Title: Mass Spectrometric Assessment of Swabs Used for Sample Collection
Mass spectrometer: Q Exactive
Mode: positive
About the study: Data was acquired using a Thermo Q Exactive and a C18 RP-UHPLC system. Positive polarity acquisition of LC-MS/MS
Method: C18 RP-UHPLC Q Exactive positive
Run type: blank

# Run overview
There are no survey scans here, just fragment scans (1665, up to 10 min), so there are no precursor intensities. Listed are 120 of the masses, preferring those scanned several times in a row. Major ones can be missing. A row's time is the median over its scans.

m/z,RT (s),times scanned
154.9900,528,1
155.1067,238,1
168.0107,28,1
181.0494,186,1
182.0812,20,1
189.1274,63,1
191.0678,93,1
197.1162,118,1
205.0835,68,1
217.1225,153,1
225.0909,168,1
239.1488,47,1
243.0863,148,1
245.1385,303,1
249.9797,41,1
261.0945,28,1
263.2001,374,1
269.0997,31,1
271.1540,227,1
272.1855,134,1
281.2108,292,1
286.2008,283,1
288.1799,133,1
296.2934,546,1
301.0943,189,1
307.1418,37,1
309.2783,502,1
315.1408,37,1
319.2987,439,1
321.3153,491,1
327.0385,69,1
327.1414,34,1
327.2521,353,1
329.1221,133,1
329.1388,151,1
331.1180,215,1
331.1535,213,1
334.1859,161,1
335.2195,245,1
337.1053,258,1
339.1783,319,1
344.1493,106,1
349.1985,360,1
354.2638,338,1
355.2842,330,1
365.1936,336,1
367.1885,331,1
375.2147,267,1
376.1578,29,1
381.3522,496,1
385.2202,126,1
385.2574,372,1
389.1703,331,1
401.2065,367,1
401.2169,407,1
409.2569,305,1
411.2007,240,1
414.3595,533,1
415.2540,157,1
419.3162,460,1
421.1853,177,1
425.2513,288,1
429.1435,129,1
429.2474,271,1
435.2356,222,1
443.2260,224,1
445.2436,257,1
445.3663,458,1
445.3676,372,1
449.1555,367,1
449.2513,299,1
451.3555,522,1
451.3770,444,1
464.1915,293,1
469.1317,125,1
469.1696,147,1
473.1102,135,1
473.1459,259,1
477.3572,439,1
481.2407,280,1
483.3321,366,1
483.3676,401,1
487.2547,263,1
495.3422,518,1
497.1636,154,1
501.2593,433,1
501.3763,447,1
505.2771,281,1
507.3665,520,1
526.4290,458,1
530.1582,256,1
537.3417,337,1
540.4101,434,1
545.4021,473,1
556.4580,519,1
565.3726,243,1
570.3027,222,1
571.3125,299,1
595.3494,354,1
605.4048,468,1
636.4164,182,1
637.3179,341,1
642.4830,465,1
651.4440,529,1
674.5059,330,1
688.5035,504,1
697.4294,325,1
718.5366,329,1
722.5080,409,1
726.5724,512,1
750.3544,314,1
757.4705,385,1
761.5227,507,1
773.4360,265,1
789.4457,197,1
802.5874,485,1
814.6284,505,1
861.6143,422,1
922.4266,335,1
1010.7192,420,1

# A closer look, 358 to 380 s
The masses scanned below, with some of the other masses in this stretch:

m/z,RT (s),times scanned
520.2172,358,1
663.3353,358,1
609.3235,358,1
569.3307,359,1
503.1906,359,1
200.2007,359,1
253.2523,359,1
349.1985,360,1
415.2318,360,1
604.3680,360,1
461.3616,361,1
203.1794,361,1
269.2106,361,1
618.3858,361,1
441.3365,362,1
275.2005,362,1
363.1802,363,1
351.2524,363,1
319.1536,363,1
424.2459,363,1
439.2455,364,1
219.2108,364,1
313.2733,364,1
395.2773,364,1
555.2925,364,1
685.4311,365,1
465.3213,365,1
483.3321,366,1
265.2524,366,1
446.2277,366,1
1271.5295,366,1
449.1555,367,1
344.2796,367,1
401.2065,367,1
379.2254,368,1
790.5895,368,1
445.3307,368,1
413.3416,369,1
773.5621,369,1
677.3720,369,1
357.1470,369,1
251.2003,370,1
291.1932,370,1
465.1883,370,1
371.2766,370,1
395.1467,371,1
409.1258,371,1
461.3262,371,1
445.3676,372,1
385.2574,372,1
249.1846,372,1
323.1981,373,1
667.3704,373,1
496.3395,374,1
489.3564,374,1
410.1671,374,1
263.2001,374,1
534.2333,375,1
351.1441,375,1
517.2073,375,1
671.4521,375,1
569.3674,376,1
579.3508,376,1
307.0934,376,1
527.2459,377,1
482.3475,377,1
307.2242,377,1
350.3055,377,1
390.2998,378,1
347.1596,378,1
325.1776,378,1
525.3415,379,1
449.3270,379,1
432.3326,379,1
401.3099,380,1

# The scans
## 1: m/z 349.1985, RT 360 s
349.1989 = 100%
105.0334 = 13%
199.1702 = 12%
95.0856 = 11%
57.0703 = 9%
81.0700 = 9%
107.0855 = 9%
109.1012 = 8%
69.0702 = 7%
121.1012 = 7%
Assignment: Tentative composition C18H30NaO5+. This ion alone may not settle the call. Confidence 0.83.
Peaks:
  349.1989 C18H30NaO5+ precursor
  199.1702 C12H23O2+
  109.1012 C8H13+
  107.0855 C8H11+
  105.0334 C7H5O+
  95.0856 C7H11+
  81.0700 C6H9+
  69.0702 C5H9+
  57.0703 C4H9+

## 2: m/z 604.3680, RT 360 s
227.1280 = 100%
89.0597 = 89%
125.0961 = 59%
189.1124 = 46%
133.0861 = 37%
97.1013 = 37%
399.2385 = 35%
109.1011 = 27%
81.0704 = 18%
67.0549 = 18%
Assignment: Tentative composition C30H54NO11+.
Peaks:
  399.2385 C21H35O7+
  227.1280 C12H19O4+
  189.1124 C9H17O4+
  133.0861 C6H13O3+
  125.0961 C8H13O+
  109.1011 C8H13+
  97.1013 C7H13+
  89.0597 C4H9O2+
  81.0704 C6H9+
  67.0549 C5H7+

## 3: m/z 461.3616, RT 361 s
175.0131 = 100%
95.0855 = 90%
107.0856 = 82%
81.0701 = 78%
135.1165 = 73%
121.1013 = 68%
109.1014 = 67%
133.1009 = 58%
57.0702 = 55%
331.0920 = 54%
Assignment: Composition C29H49O4+; not identified further. Confidence 0.99.
Peaks:
  135.1165 C10H15+
  133.1009 C10H13+
  109.1014 C8H13+
  107.0856 C8H11+
  95.0855 C7H11+
  81.0701 C6H9+
  57.0702 C4H9+

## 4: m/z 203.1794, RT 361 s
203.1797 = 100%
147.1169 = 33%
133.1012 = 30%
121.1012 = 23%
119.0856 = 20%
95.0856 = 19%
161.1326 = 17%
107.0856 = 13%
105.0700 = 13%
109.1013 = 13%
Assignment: Composition C15H23+; not identified further. Confidence 1.00.
Peaks:
  203.1797 C15H23+ precursor
  161.1326 C12H17+ (loss of C3H6)
  147.1169 C11H15+ (loss of C4H8)
  133.1012 C10H13+ (loss of C5H10)
  119.0856 C9H11+ (loss of C6H12)
  109.1013 C8H13+ (loss of C7H10)
  107.0856 C8H11+ (loss of C7H12)
  105.0700 C8H9+ (loss of C7H14)
  95.0856 C7H11+

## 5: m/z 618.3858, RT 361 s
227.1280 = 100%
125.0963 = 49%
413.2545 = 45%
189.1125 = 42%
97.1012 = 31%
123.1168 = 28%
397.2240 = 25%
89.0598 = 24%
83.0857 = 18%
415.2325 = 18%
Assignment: Tentative composition C31H56NO11+.
Peaks:
  415.2325 C21H35O8+
  413.2545 C22H37O7+
  397.2240 C21H33O7+
  227.1280 C12H19O4+
  189.1125 C9H17O4+
  125.0963 C8H13O+
  123.1168 C9H15+
  97.1012 C7H13+
  89.0598 C4H9O2+
  83.0857 C6H11+

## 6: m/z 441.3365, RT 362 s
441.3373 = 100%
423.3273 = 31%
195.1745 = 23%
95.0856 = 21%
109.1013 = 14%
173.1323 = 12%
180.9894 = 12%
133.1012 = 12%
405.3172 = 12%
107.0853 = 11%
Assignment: Composition C29H45O3+; not identified further. Confidence 1.00.
Peaks:
  441.3373 C29H45O3+ precursor
  423.3273 C29H43O2+ (loss of H2O)
  405.3172 C29H41O+ (loss of 2 H2O)
  195.1745 C13H23O+
  173.1323 C13H17+
  133.1012 C10H13+
  109.1013 C8H13+
  107.0853 C8H11+
  95.0856 C7H11+

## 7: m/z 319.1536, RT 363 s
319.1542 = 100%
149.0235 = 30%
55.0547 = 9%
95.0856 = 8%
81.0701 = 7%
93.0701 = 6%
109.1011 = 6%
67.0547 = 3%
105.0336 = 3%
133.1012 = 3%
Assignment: Composition C18H23O5+; not identified further. Confidence 0.92.
Peaks:
  319.1542 C18H23O5+ precursor
  149.0235 C8H5O3+
  133.1012 C10H13+
  109.1011 C8H13+
  105.0336 C7H5O+
  95.0856 C7H11+
  93.0701 C7H9+
  81.0701 C6H9+
  67.0547 C5H7+
  55.0547 C4H7+

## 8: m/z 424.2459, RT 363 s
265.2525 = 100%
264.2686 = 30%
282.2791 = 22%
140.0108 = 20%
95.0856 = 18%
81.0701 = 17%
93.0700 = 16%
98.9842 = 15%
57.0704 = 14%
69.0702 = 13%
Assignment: Candidate ion formulas, none certain: C19H39NO7P+, score 0.64. If right, neutral C19H38NO7P, [M+H]+. If C19H39NO7P+: assigned product ions: 282.2791 C18H36NO+, 265.2525 C18H33O+, 264.2686 C18H34N+, 140.0108 C2H7NO4P+, 98.9842 H4O4P+, 95.0856 C7H11+, 93.0700 C7H9+, 81.0701 C6H9+, 69.0702 C5H9+, 57.0704 C4H9+.

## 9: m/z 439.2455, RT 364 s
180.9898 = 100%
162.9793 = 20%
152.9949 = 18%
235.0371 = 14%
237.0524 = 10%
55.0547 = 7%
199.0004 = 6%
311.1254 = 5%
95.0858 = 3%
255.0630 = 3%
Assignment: C20H40O8P+; most likely C20H39O8P as [M+H]+. No structure assigned. Confidence 0.79.
Candidates for C20H39O8P [M+H]+, with the chance of each:
  0.12 CCCCOC(=O)C(CC(=O)OCCCCO)P(=O)(OCCCC)OCCCC (in silico)
  0.03 CCCCOC(=O)C(CC(=O)OCC(O)CC)P(=O)(OCCCC)OCCCC (in silico)
  0.85 none of these
Peaks:
  311.1254 C12H24O7P+
  237.0524 C8H14O6P+
  235.0371 C8H12O6P+
  199.0004 C4H8O7P+
  180.9898 C4H6O6P+
  162.9793 C4H4O5P+
  152.9949 C3H6O5P+
  55.0547 C4H7+

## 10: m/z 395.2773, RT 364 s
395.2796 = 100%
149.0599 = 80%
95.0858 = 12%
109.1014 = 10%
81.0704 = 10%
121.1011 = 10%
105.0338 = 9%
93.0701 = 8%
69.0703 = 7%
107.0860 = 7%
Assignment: Tentative composition C23H39O5+. This spectrum alone may not be enough to confirm it. Confidence 0.52.
Peaks:
  395.2796 C23H39O5+ precursor
  149.0599 C9H9O2+
  109.1014 C8H13+
  107.0860 C8H11+
  105.0338 C7H5O+
  95.0858 C7H11+
  93.0701 C7H9+
  81.0704 C6H9+
  69.0703 C5H9+

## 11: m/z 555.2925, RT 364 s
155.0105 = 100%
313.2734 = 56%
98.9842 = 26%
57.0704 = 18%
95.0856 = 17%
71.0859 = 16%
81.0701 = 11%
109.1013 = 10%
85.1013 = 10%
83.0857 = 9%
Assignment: Probably LPI 16:0, C25H49O12P, as [M+H-H2O]+. Confidence 0.83.
Peaks:
  313.2734 C19H37O3+
  155.0105 C3H8O5P+
  109.1013 C8H13+
  98.9842 H4O4P+
  95.0856 C7H11+
  85.1013 C6H13+
  83.0857 C6H11+
  81.0701 C6H9+
  71.0859 C5H11+
  57.0704 C4H9+

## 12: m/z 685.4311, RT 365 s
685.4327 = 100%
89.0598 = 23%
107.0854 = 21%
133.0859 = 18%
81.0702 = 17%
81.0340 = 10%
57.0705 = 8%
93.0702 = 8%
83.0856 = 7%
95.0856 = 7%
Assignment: Candidate ion formulas, none certain: C40H61O9+, score 0.54. If right, neutral C40H60O9, [M+H]+. If C40H61O9+: fragments: 107.0854 C8H11+, 95.0856 C7H11+, 93.0702 C7H9+, 83.0856 C6H11+, 81.0702 C6H9+, 81.0340 C5H5O+, 57.0705 C4H9+.

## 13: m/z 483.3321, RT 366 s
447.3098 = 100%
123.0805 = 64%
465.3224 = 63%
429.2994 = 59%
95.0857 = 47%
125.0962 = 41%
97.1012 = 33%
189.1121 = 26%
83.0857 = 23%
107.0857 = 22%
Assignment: Composition C27H47O7+; not identified further. Confidence 0.98.
Peaks:
  465.3224 C27H45O6+ (loss of H2O)
  447.3098 C27H43O5+ (loss of 2 H2O)
  429.2994 C27H41O4+ (loss of 3 H2O)
  189.1121 C9H17O4+
  125.0962 C8H13O+
  123.0805 C8H11O+
  107.0857 C8H11+
  97.1012 C7H13+
  95.0857 C7H11+
  83.0857 C6H11+

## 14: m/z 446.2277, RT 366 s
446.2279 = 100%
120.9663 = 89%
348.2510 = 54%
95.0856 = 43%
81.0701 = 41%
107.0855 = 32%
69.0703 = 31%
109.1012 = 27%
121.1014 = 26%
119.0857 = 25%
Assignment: Neutral losses: H3PO4 to 348.2510. By mass alone: 119.0857 C9H11+, 109.1012 C8H13+, 107.0855 C8H11+, 95.0856 C7H11+, 81.0701 C6H9+, 69.0703 C5H9+.

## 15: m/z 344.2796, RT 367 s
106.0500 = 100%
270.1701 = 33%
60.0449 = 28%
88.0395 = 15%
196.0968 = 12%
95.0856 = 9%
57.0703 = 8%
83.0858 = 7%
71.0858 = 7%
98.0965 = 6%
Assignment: Composition C19H38NO4+; not identified further. Confidence 1.00. Likely class: Carboxylic acids and derivatives.
Peaks:
  106.0500 C3H8NO3+
  98.0965 C6H12N+
  95.0856 C7H11+
  88.0395 C3H6NO2+
  83.0858 C6H11+
  71.0858 C5H11+
  60.0449 C2H6NO+
  57.0703 C4H9+

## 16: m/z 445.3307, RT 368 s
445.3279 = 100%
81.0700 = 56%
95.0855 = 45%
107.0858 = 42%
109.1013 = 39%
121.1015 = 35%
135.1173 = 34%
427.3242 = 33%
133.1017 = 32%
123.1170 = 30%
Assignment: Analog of Ergosterol peroxide (CC(C)C(C)C=CC(C)C1CCC2C1(C)CCC1C23C=CC2(CC(O)CCC12C)OO3); mass difference +15.9949, +O. Formula C28H44O4, [M+H]+. Probably an extra oxygen (hydroxylated or oxidized form); the site is not known. The formula is firmer than the structure.
Peaks:
  445.3279 C28H45O4+ precursor
  135.1173 C10H15+
  133.1017 C10H13+
  123.1170 C9H15+
  109.1013 C8H13+
  107.0858 C8H11+
  95.0855 C7H11+
  81.0700 C6H9+

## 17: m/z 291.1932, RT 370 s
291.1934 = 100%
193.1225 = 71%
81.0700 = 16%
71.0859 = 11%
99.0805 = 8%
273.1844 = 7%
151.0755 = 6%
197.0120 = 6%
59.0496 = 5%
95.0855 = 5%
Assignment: Candidate ion formulas, none certain: C16H28NaO3+, score 0.17. By mass alone: 99.0805 C6H11O+, 95.0855 C7H11+, 81.0700 C6H9+, 71.0859 C5H11+, 59.0496 C3H7O+.

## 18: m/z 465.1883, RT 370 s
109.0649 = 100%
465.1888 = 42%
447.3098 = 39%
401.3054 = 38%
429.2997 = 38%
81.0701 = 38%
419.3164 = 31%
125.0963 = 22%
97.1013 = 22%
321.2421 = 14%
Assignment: C25H30NaO7+; most likely C25H30O7 as [M+Na]+. No structure assigned. This ion alone may not settle the call. Confidence 0.72.
Peaks:
  465.1888 C25H30NaO7+ precursor
  125.0963 C8H13O+
  109.0649 C7H9O+
  97.1013 C7H13+
  81.0701 C6H9+

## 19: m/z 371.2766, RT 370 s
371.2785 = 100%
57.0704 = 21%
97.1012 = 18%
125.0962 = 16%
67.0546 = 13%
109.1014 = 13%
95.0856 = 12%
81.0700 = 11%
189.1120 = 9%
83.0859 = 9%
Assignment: C19H40NaO5+; most likely C19H40O5 as [M+Na]+. No structure assigned. This scan alone may not settle the call. Confidence 0.76.
Candidates for C19H40O5 [M+Na]+, with the chance of each:
  0.13 3-(2-hydroxy-3-tridecoxypropoxy)propane-1,2-diol, CCCCCCCCCCCCCOCC(O)COCC(O)CO
  0.87 none of these
Peaks:
  371.2785 C19H40NaO5+ precursor
  189.1120 C9H17O4+
  125.0962 C8H13O+
  109.1014 C8H13+
  97.1012 C7H13+
  95.0856 C7H11+
  83.0859 C6H11+
  81.0700 C6H9+
  67.0546 C5H7+
  57.0704 C4H9+

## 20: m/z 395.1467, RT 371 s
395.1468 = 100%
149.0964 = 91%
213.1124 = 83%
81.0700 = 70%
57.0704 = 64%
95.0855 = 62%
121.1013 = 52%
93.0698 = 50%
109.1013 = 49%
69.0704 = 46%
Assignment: C21H24NaO6+; most likely C21H24O6 as [M+Na]+. No structure assigned. Confidence 0.76.
Peaks:
  395.1468 C21H24NaO6+ precursor
  213.1124 C11H17O4+
  149.0964 C10H13O+
  109.1013 C8H13+
  95.0855 C7H11+
  93.0698 C7H9+
  81.0700 C6H9+
  69.0704 C5H9+
  57.0704 C4H9+

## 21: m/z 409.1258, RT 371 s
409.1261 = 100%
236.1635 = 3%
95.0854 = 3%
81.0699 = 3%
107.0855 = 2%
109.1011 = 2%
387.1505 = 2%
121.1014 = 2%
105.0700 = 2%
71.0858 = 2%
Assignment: Tentative composition C21H22NaO7+. Confidence 0.56.
Peaks:
  409.1261 C21H22NaO7+ precursor
  109.1011 C8H13+
  107.0855 C8H11+
  105.0700 C8H9+
  95.0854 C7H11+
  81.0699 C6H9+
  71.0858 C5H11+

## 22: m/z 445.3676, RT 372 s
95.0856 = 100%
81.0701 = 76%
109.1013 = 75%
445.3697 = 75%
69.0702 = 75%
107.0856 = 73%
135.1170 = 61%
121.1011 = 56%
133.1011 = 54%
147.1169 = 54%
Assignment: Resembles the [M+H]+ spectrum of Cholestan-3-One (CC(C)CCCC(C)C1CCC2C3CCC4CC(=O)CCC4(C)C3CCC12C, m/z 387.3621); the precursor differs by +C2H2O2. Ion C29H49O3+, neutral C29H48O3. The scaffold is a hypothesis.
Peaks:
  445.3697 C29H49O3+ precursor
  147.1169 C11H15+
  135.1170 C10H15+
  133.1011 C10H13+
  109.1013 C8H13+
  107.0856 C8H11+
  95.0856 C7H11+
  81.0701 C6H9+
  69.0702 C5H9+

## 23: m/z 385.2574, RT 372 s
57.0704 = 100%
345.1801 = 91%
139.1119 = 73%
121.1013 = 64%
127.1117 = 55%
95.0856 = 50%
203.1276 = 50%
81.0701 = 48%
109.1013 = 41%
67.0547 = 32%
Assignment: Tentative composition C21H37O6+. Confidence 0.67.
Peaks:
  203.1276 C10H19O4+
  139.1119 C9H15O+
  127.1117 C8H15O+
  109.1013 C8H13+
  95.0856 C7H11+
  81.0701 C6H9+
  67.0547 C5H7+
  57.0704 C4H9+

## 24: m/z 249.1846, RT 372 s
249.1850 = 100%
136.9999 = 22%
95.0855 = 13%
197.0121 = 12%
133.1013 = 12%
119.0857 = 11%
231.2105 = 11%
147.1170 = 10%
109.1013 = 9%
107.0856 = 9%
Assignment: Composition C16H25O2+; not identified further. Confidence 1.00.
Peaks:
  249.1850 C16H25O2+ precursor
  147.1170 C11H15+
  133.1013 C10H13+
  119.0857 C9H11+
  109.1013 C8H13+
  107.0856 C8H11+
  95.0855 C7H11+

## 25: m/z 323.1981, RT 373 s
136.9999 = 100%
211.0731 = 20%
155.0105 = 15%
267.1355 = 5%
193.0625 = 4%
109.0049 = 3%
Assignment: Likely butyl 3-dibutoxyphosphorylpropanoate, CCCCOC(=O)CCP(=O)(OCCCC)OCCCC (C15H31O5P, [M+H]+). Confidence 0.73.
Candidates for C15H31O5P [M+H]+, with the chance of each:
  0.73 butyl 3-dibutoxyphosphorylpropanoate, CCCCOC(=O)CCP(=O)(OCCCC)OCCCC
  0.27 none of these
Peaks:
  267.1355 C11H24O5P+ (loss of C4H8)
  211.0731 C7H16O5P+
  193.0625 C7H14O4P+
  155.0105 C3H8O5P+
  136.9999 C3H6O4P+

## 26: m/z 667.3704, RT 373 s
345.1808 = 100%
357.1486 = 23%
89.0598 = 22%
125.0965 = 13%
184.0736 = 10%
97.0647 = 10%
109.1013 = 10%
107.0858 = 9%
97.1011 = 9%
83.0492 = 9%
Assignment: Appears at about the same time as scan 25, and together they fit one molecule, C15H31O5P, as [M+H]+ there and [2M+Na]+ here. [2M+Na]+ of C15H31O5P; best candidate, uncertain: butyl 3-dibutoxyphosphorylpropanoate, CCCCOC(=O)CCP(=O)(OCCCC)OCCCC. Confidence 0.68. Likely class: Organic phosphonic acids and derivatives. This ion alone may not settle the call.
Peaks:
  345.1808 C15H31NaO5P+
  125.0965 C8H13O+
  109.1013 C8H13+
  107.0858 C8H11+
  97.1011 C7H13+
  97.0647 C6H9O+
  89.0598 C4H9O2+
  83.0492 C5H7O+

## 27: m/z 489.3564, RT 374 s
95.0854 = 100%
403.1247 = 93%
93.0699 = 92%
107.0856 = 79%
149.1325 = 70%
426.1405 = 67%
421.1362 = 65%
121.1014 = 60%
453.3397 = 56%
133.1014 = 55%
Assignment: Composition C30H49O5+; not identified further. Confidence 1.00.
Peaks:
  149.1325 C11H17+
  133.1014 C10H13+
  107.0856 C8H11+
  95.0854 C7H11+
  93.0699 C7H9+

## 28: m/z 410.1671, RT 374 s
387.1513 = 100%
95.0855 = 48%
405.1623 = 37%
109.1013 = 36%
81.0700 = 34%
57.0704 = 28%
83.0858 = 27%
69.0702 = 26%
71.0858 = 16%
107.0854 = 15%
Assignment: By mass alone: 109.1013 C8H13+, 107.0854 C8H11+, 95.0855 C7H11+, 83.0858 C6H11+, 81.0700 C6H9+, 71.0858 C5H11+, 69.0702 C5H9+, 57.0704 C4H9+.

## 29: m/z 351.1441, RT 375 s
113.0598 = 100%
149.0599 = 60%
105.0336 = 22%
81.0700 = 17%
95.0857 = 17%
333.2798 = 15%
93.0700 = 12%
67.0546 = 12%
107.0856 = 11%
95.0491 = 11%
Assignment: C18H23O7+; most likely C18H22O7 as [M+H]+. No structure assigned. Confidence 0.85. Likely class: Benzene and substituted derivatives.
Candidates for C18H22O7 [M+H]+, with the chance of each:
  0.11 C=C(C)C(=O)OCCOC(=O)CCOCCOC(=O)c1ccccc1 (in silico)
  0.07 C=C(C)C(=O)OCCOCCOCCOC(=O)C(=O)c1ccccc1
  0.82 none of these
Peaks:
  149.0599 C9H9O2+
  113.0598 C6H9O2+
  107.0856 C8H11+
  105.0336 C7H5O+
  95.0857 C7H11+
  95.0491 C6H7O+
  93.0700 C7H9+
  81.0700 C6H9+
  67.0546 C5H7+

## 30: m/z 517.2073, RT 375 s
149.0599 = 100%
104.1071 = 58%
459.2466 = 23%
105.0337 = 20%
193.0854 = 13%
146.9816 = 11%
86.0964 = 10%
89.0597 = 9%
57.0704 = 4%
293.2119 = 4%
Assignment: By mass alone: 104.1071 C5H14NO+, 89.0597 C4H9O2+, 86.0964 C5H12N+. Often a marker: 104.1071 (choline); isomers are possible.

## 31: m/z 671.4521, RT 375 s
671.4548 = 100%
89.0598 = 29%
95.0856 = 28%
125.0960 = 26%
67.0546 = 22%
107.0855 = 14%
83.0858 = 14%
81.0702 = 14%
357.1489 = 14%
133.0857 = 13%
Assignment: Candidate ion formulas, none certain: C40H63O8+, score 0.78. If right, neutral C40H62O8, [M+H]+. If C40H63O8+: assigned product ions: 357.1489 C24H21O3+, 125.0960 C8H13O+, 107.0855 C8H11+, 95.0856 C7H11+, 83.0858 C6H11+, 81.0702 C6H9+, 67.0546 C5H7+.

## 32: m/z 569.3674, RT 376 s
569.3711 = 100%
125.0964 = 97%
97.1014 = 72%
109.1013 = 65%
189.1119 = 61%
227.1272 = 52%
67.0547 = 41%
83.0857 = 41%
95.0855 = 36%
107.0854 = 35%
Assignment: Candidate ion formulas, none certain: C31H53O9+, score 0.76. If C31H53O9+: assigned ions: 227.1272 C12H19O4+, 189.1119 C9H17O4+, 125.0964 C8H13O+, 109.1013 C8H13+, 107.0854 C8H11+, 97.1014 C7H13+, 95.0855 C7H11+, 83.0857 C6H11+, 67.0547 C5H7+.

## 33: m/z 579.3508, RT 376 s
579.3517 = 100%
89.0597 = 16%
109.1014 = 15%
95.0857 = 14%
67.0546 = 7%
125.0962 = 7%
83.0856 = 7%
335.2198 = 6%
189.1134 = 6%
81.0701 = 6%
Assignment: Tentative composition C30H52NaO9+. This ion alone may not settle the call. Confidence 0.60.
Peaks:
  579.3517 C30H52NaO9+ precursor
  335.2198 C18H32NaO4+
  125.0962 C8H13O+
  109.1014 C8H13+
  95.0857 C7H11+
  89.0597 C4H9O2+
  83.0856 C6H11+
  81.0701 C6H9+
  67.0546 C5H7+

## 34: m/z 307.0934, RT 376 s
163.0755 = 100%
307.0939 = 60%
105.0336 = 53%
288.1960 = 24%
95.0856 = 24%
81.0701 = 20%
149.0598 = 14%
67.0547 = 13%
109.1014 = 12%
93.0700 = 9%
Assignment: C17H16NaO4+; most likely C17H16O4 as [M+Na]+. No structure assigned. Confidence 0.88.
Candidates for C17H16O4 [M+Na]+, with the chance of each:
  0.47 CC(COC(=O)c1ccccc1)OC(=O)c1ccccc1
  0.14 3-benzoyloxypropyl benzoate, O=C(OCCCOC(=O)c1ccccc1)c1ccccc1
  0.39 none of these
Peaks:
  307.0939 C17H16NaO4+ precursor
  163.0755 C10H11O2+
  149.0598 C9H9O2+
  105.0336 C7H5O+
  95.0856 C7H11+
  93.0700 C7H9+
  81.0701 C6H9+
  67.0547 C5H7+

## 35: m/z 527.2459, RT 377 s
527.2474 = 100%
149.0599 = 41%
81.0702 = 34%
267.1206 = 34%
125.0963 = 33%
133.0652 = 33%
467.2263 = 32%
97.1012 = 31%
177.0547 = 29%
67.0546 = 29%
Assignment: Candidate ion formulas, none certain: C24H40NaO11+, score 0.37. Neutral losses: C2H4O2 to 467.2263. By mass alone: 125.0963 C8H13O+, 97.1012 C7H13+, 81.0702 C6H9+, 67.0546 C5H7+.

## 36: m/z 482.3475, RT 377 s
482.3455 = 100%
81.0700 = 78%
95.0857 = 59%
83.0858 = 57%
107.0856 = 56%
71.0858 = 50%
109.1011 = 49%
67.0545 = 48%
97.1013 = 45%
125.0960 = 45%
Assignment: Composition C27H48NO6+; not identified further. Confidence 0.99.
Peaks:
  482.3455 C27H48NO6+ precursor
  125.0960 C8H13O+
  109.1011 C8H13+
  107.0856 C8H11+
  97.1013 C7H13+
  95.0857 C7H11+
  83.0858 C6H11+
  81.0700 C6H9+
  71.0858 C5H11+
  67.0545 C5H7+

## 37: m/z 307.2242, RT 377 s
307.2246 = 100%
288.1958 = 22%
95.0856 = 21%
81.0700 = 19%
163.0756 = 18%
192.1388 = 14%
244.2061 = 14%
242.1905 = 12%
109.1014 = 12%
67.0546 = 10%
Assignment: Tentative composition C17H32NaO3+. This ion alone may not settle the call. Confidence 0.68.
Peaks:
  307.2246 C17H32NaO3+ precursor
  109.1014 C8H13+
  95.0856 C7H11+
  81.0700 C6H9+
  67.0546 C5H7+

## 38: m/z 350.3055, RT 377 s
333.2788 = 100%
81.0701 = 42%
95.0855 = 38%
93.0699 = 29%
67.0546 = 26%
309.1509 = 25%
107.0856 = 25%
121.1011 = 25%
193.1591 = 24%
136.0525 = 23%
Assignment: Composition C22H40NO2+; not identified further. Confidence 1.00.
Peaks:
  333.2788 C22H37O2+ (loss of NH3)
  193.1591 C13H21O+
  136.0525 C8H8O2+•
  107.0856 C8H11+
  95.0855 C7H11+
  93.0699 C7H9+
  81.0701 C6H9+
  67.0546 C5H7+

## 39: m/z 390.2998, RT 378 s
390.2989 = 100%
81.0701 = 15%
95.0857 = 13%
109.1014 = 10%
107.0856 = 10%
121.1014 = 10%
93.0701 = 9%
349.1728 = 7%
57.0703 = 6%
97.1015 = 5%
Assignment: Tentative composition C24H40NO3+. Confidence 0.67.
Peaks:
  390.2989 C24H40NO3+ precursor
  109.1014 C8H13+
  107.0856 C8H11+
  97.1015 C7H13+
  95.0857 C7H11+
  93.0701 C7H9+
  81.0701 C6H9+
  57.0703 C4H9+

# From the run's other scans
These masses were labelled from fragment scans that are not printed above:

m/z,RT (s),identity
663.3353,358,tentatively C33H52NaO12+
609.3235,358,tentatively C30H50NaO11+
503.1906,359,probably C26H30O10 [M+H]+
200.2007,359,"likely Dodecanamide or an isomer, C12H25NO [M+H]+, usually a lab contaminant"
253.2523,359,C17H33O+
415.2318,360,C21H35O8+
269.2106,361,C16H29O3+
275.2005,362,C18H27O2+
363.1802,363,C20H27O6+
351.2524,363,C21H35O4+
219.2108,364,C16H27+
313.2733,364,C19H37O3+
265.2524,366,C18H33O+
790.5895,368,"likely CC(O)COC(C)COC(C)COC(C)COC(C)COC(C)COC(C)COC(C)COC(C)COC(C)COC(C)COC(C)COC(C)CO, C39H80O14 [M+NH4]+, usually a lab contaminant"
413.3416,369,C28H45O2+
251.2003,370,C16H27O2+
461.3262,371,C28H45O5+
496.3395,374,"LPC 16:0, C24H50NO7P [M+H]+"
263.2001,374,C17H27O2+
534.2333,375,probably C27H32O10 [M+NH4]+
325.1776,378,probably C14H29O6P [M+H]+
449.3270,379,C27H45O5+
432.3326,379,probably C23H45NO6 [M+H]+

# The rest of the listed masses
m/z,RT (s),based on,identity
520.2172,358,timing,probably [M+NH4]+ of the molecule that gives 503.1906 (C26H30O10)
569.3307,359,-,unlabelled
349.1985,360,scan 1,tentatively C18H30NaO5+
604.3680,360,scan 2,tentatively C30H54NO11+
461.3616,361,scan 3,C29H49O4+
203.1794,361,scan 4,C15H23+
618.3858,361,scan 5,tentatively C31H56NO11+
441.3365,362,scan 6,C29H45O3+
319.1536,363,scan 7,C18H23O5+
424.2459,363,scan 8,unlabelled
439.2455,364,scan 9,probably C20H39O8P [M+H]+
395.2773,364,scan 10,tentatively C23H39O5+
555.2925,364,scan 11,"likely LPI 16:0, C25H49O12P [M+H-H2O]+"
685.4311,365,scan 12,unlabelled
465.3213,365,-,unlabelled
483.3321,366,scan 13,C27H47O7+
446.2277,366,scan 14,unlabelled
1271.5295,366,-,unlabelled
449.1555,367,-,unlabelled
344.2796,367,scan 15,C19H38NO4+
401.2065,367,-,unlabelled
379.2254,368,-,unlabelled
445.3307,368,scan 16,probably C28H44O4 [M+H]+
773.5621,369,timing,"probably [M+H]+ of the molecule that gives 790.5895 (C39H80O14), usually a lab contaminant"
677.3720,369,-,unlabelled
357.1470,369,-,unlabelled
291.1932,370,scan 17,unlabelled
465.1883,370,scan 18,probably C25H30O7 [M+Na]+
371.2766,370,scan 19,probably C19H40O5 [M+Na]+
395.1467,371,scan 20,probably C21H24O6 [M+Na]+
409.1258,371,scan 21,tentatively C21H22NaO7+
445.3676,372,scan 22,probably C29H48O3 [M+H]+
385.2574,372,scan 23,tentatively C21H37O6+
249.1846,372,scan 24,C16H25O2+
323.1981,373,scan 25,"likely butyl 3-dibutoxyphosphorylpropanoate, C15H31O5P [M+H]+, usually a lab contaminant"
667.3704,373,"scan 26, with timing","probably [2M+Na]+ of the molecule that gives 323.1981 (likely butyl 3-dibutoxyphosphorylpropanoate), usually a lab contaminant"
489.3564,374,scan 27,C30H49O5+
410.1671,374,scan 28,unlabelled
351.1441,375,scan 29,probably C18H22O7 [M+H]+
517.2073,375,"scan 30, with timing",probably [M+H]+ of the molecule that gives 534.2333 (C27H32O10)
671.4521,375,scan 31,unlabelled
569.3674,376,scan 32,unlabelled
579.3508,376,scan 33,tentatively C30H52NaO9+
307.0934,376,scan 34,probably C17H16O4 [M+Na]+
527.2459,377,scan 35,unlabelled
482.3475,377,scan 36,C27H48NO6+
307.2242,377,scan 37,tentatively C17H32NaO3+
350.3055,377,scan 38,C22H40NO2+
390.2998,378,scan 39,tentatively C24H40NO3+
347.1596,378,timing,probably [M+Na]+ of the molecule that gives 325.1776 (C14H29O6P)
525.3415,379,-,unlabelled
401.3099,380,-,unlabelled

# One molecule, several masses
- At 359 s, 2 masses probably come from one molecule, C26H30O10: 503.1906 [M+H]+ and 520.2172 [M+NH4]+.
- At 368 s, 2 masses probably come from one molecule, likely CC(O)COC(C)COC(C)COC(C)COC(C)COC(C)COC(C)COC(C)COC(C)COC(C)COC(C)COC(C)COC(C)CO (C39H80O14), usually a lab contaminant: 790.5895 [M+NH4]+ and 773.5621 [M+H]+.
- At 373 s, 2 masses probably come from one molecule, likely butyl 3-dibutoxyphosphorylpropanoate (C15H31O5P), usually a lab contaminant: 323.1981 [M+H]+ and 667.3704 [2M+Na]+.
- At 375 s, 2 masses probably come from one molecule, C27H32O10: 534.2333 [M+NH4]+ and 517.2073 [M+H]+.
- At 378 s, 2 masses probably come from one molecule, C14H29O6P: 325.1776 [M+H]+ and 347.1596 [M+Na]+.